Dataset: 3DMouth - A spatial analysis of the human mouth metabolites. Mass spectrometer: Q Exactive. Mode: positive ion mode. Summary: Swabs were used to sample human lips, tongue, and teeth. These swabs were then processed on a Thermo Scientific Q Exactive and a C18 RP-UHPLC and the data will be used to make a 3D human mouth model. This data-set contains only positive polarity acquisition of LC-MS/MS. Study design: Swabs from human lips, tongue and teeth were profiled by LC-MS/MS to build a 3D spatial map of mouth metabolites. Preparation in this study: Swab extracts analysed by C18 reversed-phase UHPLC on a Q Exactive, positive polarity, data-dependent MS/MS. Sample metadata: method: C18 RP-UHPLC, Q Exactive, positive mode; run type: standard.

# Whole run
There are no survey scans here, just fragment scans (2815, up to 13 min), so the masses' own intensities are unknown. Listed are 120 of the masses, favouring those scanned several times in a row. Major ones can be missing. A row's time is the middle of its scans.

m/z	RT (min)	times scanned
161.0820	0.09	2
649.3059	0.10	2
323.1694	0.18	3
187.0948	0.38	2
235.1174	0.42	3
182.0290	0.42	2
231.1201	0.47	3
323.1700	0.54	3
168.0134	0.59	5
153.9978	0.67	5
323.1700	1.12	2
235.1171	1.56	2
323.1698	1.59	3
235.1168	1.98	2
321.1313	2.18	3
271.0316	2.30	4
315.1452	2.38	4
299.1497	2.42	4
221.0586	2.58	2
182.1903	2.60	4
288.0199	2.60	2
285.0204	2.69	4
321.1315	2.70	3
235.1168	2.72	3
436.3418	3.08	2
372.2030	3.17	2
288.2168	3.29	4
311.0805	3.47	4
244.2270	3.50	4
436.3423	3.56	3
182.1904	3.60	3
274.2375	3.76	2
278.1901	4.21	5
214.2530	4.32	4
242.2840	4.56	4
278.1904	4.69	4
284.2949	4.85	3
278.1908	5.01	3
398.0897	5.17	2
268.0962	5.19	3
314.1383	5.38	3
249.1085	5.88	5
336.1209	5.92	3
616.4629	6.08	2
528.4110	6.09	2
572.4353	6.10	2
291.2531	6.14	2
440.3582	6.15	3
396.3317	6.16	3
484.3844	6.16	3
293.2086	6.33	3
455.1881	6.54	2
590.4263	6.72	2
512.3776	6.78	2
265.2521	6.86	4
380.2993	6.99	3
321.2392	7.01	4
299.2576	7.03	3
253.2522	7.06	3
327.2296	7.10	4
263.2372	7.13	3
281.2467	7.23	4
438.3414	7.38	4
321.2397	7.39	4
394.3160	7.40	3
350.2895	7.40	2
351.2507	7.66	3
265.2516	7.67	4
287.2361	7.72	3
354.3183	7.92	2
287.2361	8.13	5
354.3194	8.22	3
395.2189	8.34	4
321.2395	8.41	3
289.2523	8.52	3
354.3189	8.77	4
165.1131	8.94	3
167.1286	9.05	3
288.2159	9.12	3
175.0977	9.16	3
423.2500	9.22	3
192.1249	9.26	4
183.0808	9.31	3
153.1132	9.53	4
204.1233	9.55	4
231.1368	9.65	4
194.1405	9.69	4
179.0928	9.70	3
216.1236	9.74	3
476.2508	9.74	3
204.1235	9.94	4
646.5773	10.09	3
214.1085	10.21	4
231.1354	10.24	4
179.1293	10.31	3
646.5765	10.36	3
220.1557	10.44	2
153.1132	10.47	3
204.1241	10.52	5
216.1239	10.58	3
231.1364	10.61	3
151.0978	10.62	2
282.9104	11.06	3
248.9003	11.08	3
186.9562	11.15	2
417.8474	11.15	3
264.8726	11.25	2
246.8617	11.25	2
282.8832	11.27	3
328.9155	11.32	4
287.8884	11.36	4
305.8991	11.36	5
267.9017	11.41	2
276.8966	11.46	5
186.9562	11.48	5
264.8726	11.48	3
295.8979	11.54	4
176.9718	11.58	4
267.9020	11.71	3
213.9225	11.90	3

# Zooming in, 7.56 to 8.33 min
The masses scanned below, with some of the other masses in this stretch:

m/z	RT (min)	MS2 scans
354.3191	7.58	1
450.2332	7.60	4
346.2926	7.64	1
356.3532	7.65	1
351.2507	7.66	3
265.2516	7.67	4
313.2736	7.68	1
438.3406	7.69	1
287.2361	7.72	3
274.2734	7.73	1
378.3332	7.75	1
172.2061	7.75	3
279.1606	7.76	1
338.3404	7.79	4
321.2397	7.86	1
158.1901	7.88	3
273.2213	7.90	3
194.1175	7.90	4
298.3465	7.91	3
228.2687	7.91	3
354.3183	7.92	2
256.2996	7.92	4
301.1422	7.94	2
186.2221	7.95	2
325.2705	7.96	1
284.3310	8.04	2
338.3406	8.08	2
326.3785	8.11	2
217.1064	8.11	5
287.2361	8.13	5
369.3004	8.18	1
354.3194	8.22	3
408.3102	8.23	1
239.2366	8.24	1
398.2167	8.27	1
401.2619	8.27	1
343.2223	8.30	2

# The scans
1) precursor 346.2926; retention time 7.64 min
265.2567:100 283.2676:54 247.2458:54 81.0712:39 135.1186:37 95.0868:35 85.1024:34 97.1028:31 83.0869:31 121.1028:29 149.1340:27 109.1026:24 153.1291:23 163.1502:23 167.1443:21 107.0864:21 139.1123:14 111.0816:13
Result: C19H40NO4+; most likely C19H36O4 as [M+NH4]+. No structure assigned. (p = 0.96).
Assigned peaks: 167.1443: C11H19O+ | 163.1502: C12H19+ | 153.1291: C10H17O+ | 149.1340: C11H17+ | 139.1123: C9H15O+ | 135.1186: C10H15+ | 121.1028: C9H13+ | 111.0816: C7H11O+ | 109.1026: C8H13+ | 107.0864: C8H11+ | 97.1028: C7H13+ | 95.0868: C7H11+ | 85.1024: C6H13+ | 83.0869: C6H11+ | 81.0712: C6H9+

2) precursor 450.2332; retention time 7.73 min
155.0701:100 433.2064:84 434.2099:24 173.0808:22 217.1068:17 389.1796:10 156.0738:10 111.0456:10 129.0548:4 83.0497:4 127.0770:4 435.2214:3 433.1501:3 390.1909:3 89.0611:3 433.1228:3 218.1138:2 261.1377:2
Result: Likely 1,4,7,14,17,20-hexaoxacyclohexacosane-8,13,21,26-tetrone, O=C1CCCCC(=O)OCCOCCOC(=O)CCCCC(=O)OCCOCCO1 (C20H32O10, [M+NH4]+). (p = 0.74).
Assigned peaks: 433.2064: C20H33O10+ (loss of NH3) | 389.1796: C18H29O9+ (loss of C2H7NO) | 217.1068: C10H17O5+ | 173.0808: C8H13O4+ | 155.0701: C8H11O3+ | 111.0456: C6H7O2+
Possible structures for C20H32O10 [M+NH4]+ (probability): 1,4,7,14,17,20-hexaoxacyclohexacosane-8,13,21,26-tetrone, O=C1CCCCC(=O)OCCOCCOC(=O)CCCCC(=O)OCCOCCO1 74% | not listed 26%

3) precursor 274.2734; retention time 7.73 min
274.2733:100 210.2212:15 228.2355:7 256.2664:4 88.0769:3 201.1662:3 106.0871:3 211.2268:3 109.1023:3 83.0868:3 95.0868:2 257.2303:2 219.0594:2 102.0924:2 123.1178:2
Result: Tentative composition C16H36NO2+. This scan alone may not settle the call. (p = 0.89).
Assigned peaks: 274.2733: precursor | 256.2664: C16H34NO+ (loss of H2O) | 228.2355: C14H30NO+ (loss of C2H6O) | 210.2212: C14H28N+ | 123.1178: C9H15+ | 109.1023: C8H13+ | 95.0868: C7H11+ | 83.0868: C6H11+

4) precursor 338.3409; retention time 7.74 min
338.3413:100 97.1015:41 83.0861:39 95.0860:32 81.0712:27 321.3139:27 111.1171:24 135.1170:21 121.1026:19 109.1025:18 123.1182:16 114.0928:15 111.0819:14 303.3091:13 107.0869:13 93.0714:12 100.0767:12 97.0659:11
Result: C22H44NO+; most likely C22H43NO as [M+H]+. No structure assigned. (p = 0.96). Class: Fatty Acyls.
Assigned peaks: 338.3413: precursor | 321.3139: C22H41O+ (loss of NH3) | 303.3091: C22H39+ (loss of H2O + NH3) | 135.1170: C10H15+ | 123.1182: C9H15+ | 121.1026: C9H13+ | 114.0928: C6H12NO+ | 111.1171: C8H15+ | 111.0819: C7H11O+ | 109.1025: C8H13+ | 107.0869: C8H11+ | 100.0767: C5H10NO+ | 97.1015: C7H13+ | 97.0659: C6H9O+ | 95.0860: C7H11+ | 93.0714: C7H9+ | 83.0861: C6H11+ | 81.0712: C6H9+

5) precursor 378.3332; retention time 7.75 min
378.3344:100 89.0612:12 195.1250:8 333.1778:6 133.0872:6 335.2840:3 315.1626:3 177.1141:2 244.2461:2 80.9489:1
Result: The ion is C22H45NNaO2+. This ion alone may not settle the call. (p = 0.98)

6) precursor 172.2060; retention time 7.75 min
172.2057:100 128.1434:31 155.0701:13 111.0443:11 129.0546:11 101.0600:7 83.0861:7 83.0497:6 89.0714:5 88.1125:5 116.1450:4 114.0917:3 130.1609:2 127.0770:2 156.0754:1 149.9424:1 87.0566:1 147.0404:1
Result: Tentative composition C11H26N+. The call may need more than this one scan.

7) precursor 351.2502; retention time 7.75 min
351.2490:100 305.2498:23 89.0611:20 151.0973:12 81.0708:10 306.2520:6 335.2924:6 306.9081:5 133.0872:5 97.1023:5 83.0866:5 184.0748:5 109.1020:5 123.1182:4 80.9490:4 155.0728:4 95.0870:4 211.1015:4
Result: Elutes with scan 1, and together they fit one molecule, C19H36O4, as [M+NH4]+ there and [M+Na]+ here. That would make the ion C19H36NaO4+.
Assigned peaks: 351.2490: precursor | 151.0973: C6H15O4+ | 123.1182: C9H15+ | 109.1020: C8H13+ | 97.1023: C7H13+ | 95.0870: C7H11+ | 83.0866: C6H11+ | 81.0708: C6H9+

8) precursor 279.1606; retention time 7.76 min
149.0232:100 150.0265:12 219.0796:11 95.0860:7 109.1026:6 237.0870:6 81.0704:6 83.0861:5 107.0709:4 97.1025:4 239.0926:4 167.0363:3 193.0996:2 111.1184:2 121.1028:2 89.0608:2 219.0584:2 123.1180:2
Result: [M+H]+ of C16H22O4; a weak lead is Dibutyl phthalate, CCCCOC(=O)c1ccccc1C(=O)OCCCC or something close to it. (p = 0.64). Class: Benzene and substituted derivatives.
Assigned peaks: 149.0232: C8H5O3+ | 109.1026: C8H13+ | 95.0860: C7H11+ | 83.0861: C6H11+ | 81.0704: C6H9+

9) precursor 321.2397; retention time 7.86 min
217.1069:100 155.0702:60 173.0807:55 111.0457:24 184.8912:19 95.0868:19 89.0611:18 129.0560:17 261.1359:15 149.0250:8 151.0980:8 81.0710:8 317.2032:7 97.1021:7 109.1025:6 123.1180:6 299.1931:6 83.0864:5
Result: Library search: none. Candidate ion formulas, none certain: C15H33N2O5+ 0.37. Fragments with one fitting formula: 123.1180 C9H15+, 109.1025 C8H13+, 97.1021 C7H13+, 95.0868 C7H11+, 89.0611 C4H9O2+, 83.0864 C6H11+, 81.0710 C6H9+.

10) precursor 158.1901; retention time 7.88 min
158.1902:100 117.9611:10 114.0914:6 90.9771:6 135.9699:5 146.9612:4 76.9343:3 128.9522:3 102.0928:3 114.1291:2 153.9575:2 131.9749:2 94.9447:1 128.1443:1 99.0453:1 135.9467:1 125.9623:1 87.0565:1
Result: Likely inorganic or metal-containing ion. This scan alone may not settle the call. (p = 0.77)

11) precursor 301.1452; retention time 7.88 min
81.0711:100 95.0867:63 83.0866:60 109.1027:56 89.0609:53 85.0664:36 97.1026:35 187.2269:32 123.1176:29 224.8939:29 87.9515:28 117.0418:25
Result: Tentative composition C18H21O4+. This scan alone may not settle the call. (p = 0.65).
Assigned peaks: 123.1176: C9H15+ | 109.1027: C8H13+ | 97.1026: C7H13+ | 95.0867: C7H11+ | 85.0664: C5H9O+ | 83.0866: C6H11+ | 81.0711: C6H9+

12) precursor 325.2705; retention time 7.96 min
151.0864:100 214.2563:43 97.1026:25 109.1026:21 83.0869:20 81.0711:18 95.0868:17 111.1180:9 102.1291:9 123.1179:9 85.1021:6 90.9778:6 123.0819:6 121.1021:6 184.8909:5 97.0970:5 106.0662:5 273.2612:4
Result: Tentative composition C20H37O3+. This scan alone may not settle the call.

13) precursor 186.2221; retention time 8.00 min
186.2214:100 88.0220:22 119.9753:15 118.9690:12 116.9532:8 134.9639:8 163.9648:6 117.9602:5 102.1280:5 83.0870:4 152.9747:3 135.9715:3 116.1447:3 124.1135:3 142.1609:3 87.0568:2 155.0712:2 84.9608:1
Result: Tentative composition C12H28N+. This scan alone may not settle the call.

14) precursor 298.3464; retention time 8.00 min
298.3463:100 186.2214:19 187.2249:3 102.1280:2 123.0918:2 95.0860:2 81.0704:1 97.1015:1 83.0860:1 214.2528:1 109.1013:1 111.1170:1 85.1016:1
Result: The ion is C20H44N+. (p = 0.97). Class: Organonitrogen compounds.
Assigned peaks: 298.3463: precursor | 214.2528: C14H32N+ (loss of C6H12) | 186.2214: C12H28N+ | 102.1280: C6H16N+ | 97.1015: C7H13+ | 83.0860: C6H11+

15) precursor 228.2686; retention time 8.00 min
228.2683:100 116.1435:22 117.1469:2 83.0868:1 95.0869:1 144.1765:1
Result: The ion is C15H34N+. (p = 0.98).
Assigned peaks: 228.2683: precursor | 116.1435: C7H18N+

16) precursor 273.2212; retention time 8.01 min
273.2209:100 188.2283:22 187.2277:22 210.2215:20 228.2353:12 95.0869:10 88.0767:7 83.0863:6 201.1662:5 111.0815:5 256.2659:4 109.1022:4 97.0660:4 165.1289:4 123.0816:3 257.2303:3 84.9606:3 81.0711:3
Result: The ion is C19H29O+. This scan alone may not settle the call.

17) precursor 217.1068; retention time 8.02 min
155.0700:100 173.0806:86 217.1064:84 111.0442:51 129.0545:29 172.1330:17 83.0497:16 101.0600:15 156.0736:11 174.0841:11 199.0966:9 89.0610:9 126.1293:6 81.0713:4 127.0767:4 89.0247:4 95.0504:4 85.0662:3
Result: The ion is C10H17O5+. (p = 0.99).
Assigned peaks: 217.1064: precursor | 199.0966: C10H15O4+ (loss of H2O) | 173.0806: C8H13O4+ (loss of C2H4O) | 155.0700: C8H11O3+ (loss of C2H6O2) | 129.0545: C6H9O3+ (loss of C4H8O2) | 127.0767: C7H11O2+ (loss of C3H6O3) | 111.0442: C6H7O2+ | 101.0600: C5H9O2+ | 89.0610: C4H9O2+ | 83.0497: C5H7O+ | 81.0713: C6H9+

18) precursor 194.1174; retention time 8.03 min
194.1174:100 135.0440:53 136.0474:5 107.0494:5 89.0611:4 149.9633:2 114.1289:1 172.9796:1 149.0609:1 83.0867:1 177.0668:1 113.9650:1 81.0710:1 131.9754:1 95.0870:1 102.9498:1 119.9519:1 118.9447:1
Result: The ion is C11H16NO2+. (p = 0.99).
Assigned peaks: 194.1174: precursor | 135.0440: C8H7O2+ (loss of C3H9N) | 107.0494: C7H7O+ (loss of C4H9NO)

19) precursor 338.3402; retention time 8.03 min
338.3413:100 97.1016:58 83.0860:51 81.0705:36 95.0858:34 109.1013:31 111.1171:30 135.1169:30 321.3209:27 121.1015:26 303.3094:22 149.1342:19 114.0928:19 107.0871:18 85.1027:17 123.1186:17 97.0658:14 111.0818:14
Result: C22H44NO+; most likely C22H43NO as [M+H]+. No structure assigned. (p = 0.96). Class: Fatty Acyls.
Assigned peaks: 338.3413: precursor | 149.1342: C11H17+ | 135.1169: C10H15+ | 123.1186: C9H15+ | 121.1015: C9H13+ | 114.0928: C6H12NO+ | 111.1171: C8H15+ | 111.0818: C7H11O+ | 109.1013: C8H13+ | 107.0871: C8H11+ | 97.1016: C7H13+ | 97.0658: C6H9O+ | 95.0858: C7H11+ | 85.1027: C6H13+ | 83.0860: C6H11+ | 81.0705: C6H9+

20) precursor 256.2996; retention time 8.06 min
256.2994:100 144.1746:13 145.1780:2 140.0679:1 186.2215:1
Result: The ion is C17H38N+. (p = 1.00).
Assigned peaks: 256.2994: precursor | 144.1746: C9H22N+

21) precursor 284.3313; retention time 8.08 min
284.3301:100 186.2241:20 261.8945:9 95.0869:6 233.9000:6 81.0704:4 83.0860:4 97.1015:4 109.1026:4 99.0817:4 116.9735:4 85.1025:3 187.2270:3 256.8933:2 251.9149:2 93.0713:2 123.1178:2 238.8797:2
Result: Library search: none. No confident formula. Fragments with one fitting formula: 85.1025 C6H13+, 83.0860 C6H11+, 81.0704 C6H9+.

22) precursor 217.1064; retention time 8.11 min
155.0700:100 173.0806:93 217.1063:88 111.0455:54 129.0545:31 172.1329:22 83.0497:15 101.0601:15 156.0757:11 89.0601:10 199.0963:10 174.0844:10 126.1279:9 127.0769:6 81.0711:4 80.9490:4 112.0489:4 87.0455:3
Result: The ion is C10H17O5+. (p = 0.99).
Assigned peaks: 217.1063: precursor | 199.0963: C10H15O4+ (loss of H2O) | 173.0806: C8H13O4+ (loss of C2H4O) | 155.0700: C8H11O3+ (loss of C2H6O2) | 129.0545: C6H9O3+ (loss of C4H8O2) | 127.0769: C7H11O2+ (loss of C3H6O3) | 111.0455: C6H7O2+ | 101.0601: C5H9O2+ | 89.0601: C4H9O2+ | 83.0497: C5H7O+ | 81.0711: C6H9+

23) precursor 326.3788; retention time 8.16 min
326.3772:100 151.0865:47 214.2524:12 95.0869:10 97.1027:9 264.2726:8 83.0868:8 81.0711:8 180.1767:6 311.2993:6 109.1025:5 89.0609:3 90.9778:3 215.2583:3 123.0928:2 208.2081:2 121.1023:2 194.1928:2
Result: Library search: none. No confident formula. Fragments with one fitting formula: 123.0928 C7H11N2+, 109.1025 C8H13+, 97.1027 C7H13+, 95.0869 C7H11+, 89.0609 C4H9O2+, 83.0868 C6H11+, 81.0711 C6H9+.

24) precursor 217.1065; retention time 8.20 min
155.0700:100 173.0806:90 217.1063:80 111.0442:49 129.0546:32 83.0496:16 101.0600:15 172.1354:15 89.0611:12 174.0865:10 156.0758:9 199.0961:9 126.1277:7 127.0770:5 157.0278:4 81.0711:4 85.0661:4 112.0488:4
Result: The ion is C10H17O5+. (p = 0.99).
Assigned peaks: 217.1063: precursor | 199.0961: C10H15O4+ (loss of H2O) | 173.0806: C8H13O4+ (loss of C2H4O) | 155.0700: C8H11O3+ (loss of C2H6O2) | 129.0546: C6H9O3+ (loss of C4H8O2) | 127.0770: C7H11O2+ (loss of C3H6O3) | 111.0442: C6H7O2+ | 101.0600: C5H9O2+ | 89.0611: C4H9O2+ | 83.0496: C5H7O+ | 81.0711: C6H9+

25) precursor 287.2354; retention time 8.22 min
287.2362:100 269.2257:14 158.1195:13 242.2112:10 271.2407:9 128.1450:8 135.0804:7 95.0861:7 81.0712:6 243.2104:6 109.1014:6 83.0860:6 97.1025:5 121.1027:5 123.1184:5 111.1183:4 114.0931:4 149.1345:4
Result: Tentative composition C20H31O+. (p = 0.56).
Assigned peaks: 287.2362: precursor | 269.2257: C20H29+ (loss of H2O) | 243.2104: C18H27+ (loss of C2H4O) | 149.1345: C11H17+ | 135.0804: C9H11O+ | 123.1184: C9H15+ | 121.1027: C9H13+ | 111.1183: C8H15+ | 109.1014: C8H13+ | 97.1025: C7H13+ | 95.0861: C7H11+ | 83.0860: C6H11+ | 81.0712: C6H9+

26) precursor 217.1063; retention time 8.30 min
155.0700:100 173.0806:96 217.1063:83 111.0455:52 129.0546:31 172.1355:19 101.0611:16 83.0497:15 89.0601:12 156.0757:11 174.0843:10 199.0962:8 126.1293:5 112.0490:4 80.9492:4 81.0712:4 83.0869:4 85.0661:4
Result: The ion is C10H17O5+. (p = 0.99).
Assigned peaks: 217.1063: precursor | 199.0962: C10H15O4+ (loss of H2O) | 173.0806: C8H13O4+ (loss of C2H4O) | 155.0700: C8H11O3+ (loss of C2H6O2) | 129.0546: C6H9O3+ (loss of C4H8O2) | 111.0455: C6H7O2+ | 101.0611: C5H9O2+ | 89.0601: C4H9O2+ | 83.0497: C5H7O+ | 81.0712: C6H9+

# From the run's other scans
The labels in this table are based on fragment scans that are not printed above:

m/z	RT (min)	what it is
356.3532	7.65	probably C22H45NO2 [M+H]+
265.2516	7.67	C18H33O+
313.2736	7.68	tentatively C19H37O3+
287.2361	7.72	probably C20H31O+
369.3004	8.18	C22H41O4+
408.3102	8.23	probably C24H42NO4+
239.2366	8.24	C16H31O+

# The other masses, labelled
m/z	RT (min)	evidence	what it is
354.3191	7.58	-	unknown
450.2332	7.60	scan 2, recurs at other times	likely 1,4,7,14,17,20-hexaoxacyclohexacosane-8,13,21,26-tetrone, C20H32O10 [M+NH4]+, usually a lab contaminant (perhaps background, or a peak's tail)
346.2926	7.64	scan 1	probably C19H36O4 [M+NH4]+
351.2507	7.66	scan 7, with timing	probably [M+Na]+ of the molecule that gives 346.2926 (C19H36O4)
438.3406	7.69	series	likely a PEG-type polymer or detergent, in a series 44.026 Da apart in neutral mass
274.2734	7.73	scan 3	tentatively C16H36NO2+
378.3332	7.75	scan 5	probably C22H45NNaO2+
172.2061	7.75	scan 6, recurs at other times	tentatively C11H26N+ (perhaps background, or a peak's tail)
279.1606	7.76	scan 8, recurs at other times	tentatively Dibutyl phthalate or an isomer, C16H22O4 [M+H]+, usually a lab contaminant (perhaps background, or a peak's tail)
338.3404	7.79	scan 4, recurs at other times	probably C22H43NO [M+H]+ (perhaps background, or a peak's tail)
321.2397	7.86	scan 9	unknown
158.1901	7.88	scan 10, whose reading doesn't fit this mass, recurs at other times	unknown (perhaps background, or a peak's tail)
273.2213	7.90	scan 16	probably C19H29O+
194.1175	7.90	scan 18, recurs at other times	C11H16NO2+ (perhaps background, or a peak's tail)
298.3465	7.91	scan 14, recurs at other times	C20H44N+ (perhaps background, or a peak's tail)
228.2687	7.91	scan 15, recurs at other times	C15H34N+ (perhaps background, or a peak's tail)
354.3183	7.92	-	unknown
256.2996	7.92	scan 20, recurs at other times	C17H38N+ (perhaps background, or a peak's tail)
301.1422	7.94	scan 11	tentatively C18H21O4+
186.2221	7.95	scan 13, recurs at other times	tentatively C12H28N+ (perhaps background, or a peak's tail)
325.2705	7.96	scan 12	tentatively C20H37O3+
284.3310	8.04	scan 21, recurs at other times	unknown (perhaps background, or a peak's tail)
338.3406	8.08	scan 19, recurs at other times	probably C22H43NO [M+H]+ (perhaps background, or a peak's tail)
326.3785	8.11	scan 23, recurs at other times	unknown (perhaps background, or a peak's tail)
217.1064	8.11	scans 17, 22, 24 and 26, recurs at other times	C10H17O5+ (perhaps background, or a peak's tail)
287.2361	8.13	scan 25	tentatively C20H31O+
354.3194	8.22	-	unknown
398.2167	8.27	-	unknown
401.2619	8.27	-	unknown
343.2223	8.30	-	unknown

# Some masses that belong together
- At 7.64 min, 2 masses probably come from one molecule, C19H36O4: 346.2926 [M+NH4]+ and 351.2507 [M+Na]+.